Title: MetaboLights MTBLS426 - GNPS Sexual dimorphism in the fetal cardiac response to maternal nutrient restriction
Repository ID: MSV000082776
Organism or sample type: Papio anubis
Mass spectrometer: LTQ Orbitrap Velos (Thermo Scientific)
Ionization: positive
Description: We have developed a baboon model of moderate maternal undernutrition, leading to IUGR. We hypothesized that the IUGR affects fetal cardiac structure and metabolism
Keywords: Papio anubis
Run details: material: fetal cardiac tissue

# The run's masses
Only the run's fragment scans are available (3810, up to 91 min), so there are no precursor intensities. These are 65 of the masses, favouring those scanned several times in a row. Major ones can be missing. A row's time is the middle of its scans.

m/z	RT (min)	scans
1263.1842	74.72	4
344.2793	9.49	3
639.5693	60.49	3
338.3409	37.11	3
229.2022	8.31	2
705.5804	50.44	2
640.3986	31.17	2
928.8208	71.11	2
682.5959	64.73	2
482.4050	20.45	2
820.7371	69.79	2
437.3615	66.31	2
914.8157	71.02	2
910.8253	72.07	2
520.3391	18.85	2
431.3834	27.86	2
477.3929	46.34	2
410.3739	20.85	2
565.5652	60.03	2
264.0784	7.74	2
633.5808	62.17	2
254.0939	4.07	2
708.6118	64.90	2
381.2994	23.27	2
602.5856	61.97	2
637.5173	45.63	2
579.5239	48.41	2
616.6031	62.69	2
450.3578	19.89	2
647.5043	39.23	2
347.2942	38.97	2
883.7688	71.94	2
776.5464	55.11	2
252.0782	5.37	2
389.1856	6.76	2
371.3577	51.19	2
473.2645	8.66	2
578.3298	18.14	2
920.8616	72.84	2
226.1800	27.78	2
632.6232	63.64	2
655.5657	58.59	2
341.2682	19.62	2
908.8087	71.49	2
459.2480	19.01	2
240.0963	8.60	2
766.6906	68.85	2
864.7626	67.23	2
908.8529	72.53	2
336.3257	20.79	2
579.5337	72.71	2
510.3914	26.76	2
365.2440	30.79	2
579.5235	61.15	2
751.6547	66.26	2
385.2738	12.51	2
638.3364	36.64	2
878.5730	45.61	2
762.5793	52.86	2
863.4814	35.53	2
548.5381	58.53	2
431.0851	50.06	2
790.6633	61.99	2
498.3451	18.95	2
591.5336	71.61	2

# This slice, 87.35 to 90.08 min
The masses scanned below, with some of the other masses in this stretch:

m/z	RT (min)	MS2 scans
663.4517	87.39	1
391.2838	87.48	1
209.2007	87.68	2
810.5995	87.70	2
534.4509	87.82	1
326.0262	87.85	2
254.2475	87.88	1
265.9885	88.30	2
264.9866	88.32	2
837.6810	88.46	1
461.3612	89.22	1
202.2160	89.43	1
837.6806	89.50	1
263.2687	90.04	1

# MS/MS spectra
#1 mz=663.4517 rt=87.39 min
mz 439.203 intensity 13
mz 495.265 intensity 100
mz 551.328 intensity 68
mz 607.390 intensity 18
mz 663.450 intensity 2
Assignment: Putatively Tris(2,4-di-tert-butylphenyl)phosphate (C42H63O4P, [M+H]+): c1(OP(=O)(Oc2ccc(C(C)(C)C)cc2C(C)(C)C)Oc2ccc(C(C)(C)C)cc2C(C)(C)C)ccc(C(C)(C)C)cc1C(C)(C)C Regioisomers cannot be ruled out by MS2. Compound class: Organic acids and derivatives / Organic phosphoric acids and derivatives.
Peak formulas, by exact mass: m/z 439.203 C26H32O4P+; m/z 495.265 C30H40O4P+; m/z 551.328 C34H48O4P+; m/z 607.390 C38H56O4P+ loss of C4H8; m/z 663.450 C42H64O4P+ precursor

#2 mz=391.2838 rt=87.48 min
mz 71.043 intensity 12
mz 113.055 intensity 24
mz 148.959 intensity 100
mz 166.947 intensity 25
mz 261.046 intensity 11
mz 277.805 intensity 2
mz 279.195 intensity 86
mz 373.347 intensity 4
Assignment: Tentative composition C24H39O4+. Some main peaks are unassigned, so the spectrum may be mixed.

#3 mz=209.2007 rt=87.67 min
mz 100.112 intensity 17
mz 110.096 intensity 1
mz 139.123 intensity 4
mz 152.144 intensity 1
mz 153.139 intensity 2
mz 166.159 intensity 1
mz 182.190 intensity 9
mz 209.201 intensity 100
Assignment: Ion C13H25N2+, likely [M+H]+ of C13H24N2; structure open. Confidence 0.82.
Peak formulas, by exact mass: m/z 100.112 C6H14N+; m/z 139.123 C8H15N2+ loss of C5H10; m/z 153.139 C9H17N2+ loss of C4H8; m/z 166.159 C11H20N+ loss of C2H5N; m/z 182.190 C12H24N+ loss of HCN; m/z 209.201 C13H25N2+ precursor

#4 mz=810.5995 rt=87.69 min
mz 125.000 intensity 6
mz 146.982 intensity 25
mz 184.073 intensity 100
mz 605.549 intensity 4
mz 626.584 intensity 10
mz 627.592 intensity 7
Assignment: Ion C46H85NO8P+, likely [M+H]+ of C46H84NO8P; structure open. Confidence 0.97. Class: Glycerophospholipids.
Peak formulas, by exact mass: m/z 125.000 C2H6O4P+; m/z 184.073 C5H15NO4P+; m/z 605.549 C39H73O4+; m/z 627.592 C39H79O5+

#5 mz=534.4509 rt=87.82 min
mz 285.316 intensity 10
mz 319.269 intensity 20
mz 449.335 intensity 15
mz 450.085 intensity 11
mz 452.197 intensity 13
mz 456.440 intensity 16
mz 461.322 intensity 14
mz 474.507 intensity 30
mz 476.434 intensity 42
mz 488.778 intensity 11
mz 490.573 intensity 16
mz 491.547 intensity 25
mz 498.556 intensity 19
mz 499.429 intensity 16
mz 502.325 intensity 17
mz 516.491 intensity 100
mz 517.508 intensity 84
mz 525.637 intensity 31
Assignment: Tentative composition C33H60NO4+. Some main peaks are unassigned, so the spectrum may be mixed.

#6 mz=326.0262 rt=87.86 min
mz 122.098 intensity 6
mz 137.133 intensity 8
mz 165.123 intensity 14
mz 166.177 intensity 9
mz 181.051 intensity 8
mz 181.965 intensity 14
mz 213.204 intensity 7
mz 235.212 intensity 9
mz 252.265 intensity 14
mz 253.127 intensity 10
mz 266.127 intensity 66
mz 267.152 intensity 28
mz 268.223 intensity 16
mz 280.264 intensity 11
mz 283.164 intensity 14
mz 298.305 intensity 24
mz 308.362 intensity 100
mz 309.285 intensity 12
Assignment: Not annotated.

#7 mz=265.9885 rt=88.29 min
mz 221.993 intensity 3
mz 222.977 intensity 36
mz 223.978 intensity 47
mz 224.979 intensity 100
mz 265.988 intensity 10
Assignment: Reads as inorganic or metal-containing ion. Confidence 0.80.

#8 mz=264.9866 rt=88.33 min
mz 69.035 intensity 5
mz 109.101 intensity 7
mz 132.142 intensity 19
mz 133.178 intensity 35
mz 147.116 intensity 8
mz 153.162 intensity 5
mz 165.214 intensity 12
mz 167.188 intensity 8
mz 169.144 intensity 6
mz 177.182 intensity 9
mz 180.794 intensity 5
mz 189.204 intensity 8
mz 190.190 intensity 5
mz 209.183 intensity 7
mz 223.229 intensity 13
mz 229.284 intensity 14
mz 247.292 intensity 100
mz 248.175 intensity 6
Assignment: Not annotated.

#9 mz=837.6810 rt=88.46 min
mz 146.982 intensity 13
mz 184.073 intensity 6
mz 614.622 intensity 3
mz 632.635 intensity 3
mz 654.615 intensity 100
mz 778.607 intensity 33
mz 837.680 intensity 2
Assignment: Likely the lipid SM 42:1;O2 (C47H95N2O6P, [M+Na]+). Confidence 0.83.
Peak formulas, by exact mass: m/z 146.982 C2H5NaO4P+; m/z 778.607 C44H86NNaO6P+ loss of C3H9N; m/z 837.680 C47H95N2NaO6P+ precursor

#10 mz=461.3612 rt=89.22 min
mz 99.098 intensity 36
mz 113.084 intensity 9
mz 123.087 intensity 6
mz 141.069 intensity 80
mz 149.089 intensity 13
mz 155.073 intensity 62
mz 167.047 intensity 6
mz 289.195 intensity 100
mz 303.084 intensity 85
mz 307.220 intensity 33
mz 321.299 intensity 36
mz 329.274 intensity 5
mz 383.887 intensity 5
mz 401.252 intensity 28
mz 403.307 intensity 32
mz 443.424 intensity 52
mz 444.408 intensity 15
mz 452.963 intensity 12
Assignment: Tentative composition C29H49O4+. A better scan would help confirm this. Some main peaks are unassigned, so the spectrum may be mixed.

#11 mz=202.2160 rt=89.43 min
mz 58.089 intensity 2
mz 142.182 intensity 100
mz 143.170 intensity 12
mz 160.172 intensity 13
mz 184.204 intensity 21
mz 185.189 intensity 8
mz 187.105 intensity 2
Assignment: Tentative composition C12H28NO+. Some main peaks are unassigned, so the spectrum may be mixed.

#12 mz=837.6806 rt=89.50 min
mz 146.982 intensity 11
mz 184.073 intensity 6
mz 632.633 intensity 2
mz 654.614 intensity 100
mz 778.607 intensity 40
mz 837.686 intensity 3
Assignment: Likely the lipid SM 42:1;O2 (C47H95N2O6P, [M+Na]+). Confidence 0.83.
Peak formulas, by exact mass: m/z 146.982 C2H5NaO4P+; m/z 778.607 C44H86NNaO6P+ loss of C3H9N; m/z 837.686 C47H95N2NaO6P+ precursor

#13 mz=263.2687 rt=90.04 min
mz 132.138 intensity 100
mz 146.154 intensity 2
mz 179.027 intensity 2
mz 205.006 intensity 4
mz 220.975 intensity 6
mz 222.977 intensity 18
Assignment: Tentative composition C14H35N2O2+. Confidence 0.81.
Peak formulas, by exact mass: m/z 132.138 C7H18NO+

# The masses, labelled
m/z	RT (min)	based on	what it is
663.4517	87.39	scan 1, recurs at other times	putatively Tris(2,4-di-tert-butylphenyl)phosphate, C42H63O4P [M+H]+, usually a lab contaminant (perhaps background, or a peak's tail)
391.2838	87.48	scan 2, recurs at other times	tentatively C24H39O4+ (the spectrum may be mixed) (perhaps background, or a peak's tail)
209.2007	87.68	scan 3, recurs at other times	probably C13H24N2 [M+H]+ (perhaps background, or a peak's tail)
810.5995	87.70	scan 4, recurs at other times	probably C46H84NO8P [M+H]+ (perhaps background, or a peak's tail)
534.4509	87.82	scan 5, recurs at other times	tentatively C33H60NO4+ (the spectrum may be mixed) (perhaps background, or a peak's tail)
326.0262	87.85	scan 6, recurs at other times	unknown (perhaps background, or a peak's tail)
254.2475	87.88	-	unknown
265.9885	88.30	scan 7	probably an inorganic or metal-containing ion
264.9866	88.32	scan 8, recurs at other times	unknown (perhaps background, or a peak's tail)
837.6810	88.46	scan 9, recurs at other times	likely SM 42:1;O2, C47H95N2O6P [M+Na]+ (perhaps background, or a peak's tail)
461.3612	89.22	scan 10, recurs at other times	tentatively C29H49O4+ (the spectrum may be mixed) (perhaps background, or a peak's tail)
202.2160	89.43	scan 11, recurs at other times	tentatively C12H28NO+ (the spectrum may be mixed) (perhaps background, or a peak's tail)
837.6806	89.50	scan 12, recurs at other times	likely SM 42:1;O2, C47H95N2O6P [M+Na]+ (perhaps background, or a peak's tail)
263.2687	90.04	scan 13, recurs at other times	tentatively C14H35N2O2+ (perhaps background, or a peak's tail)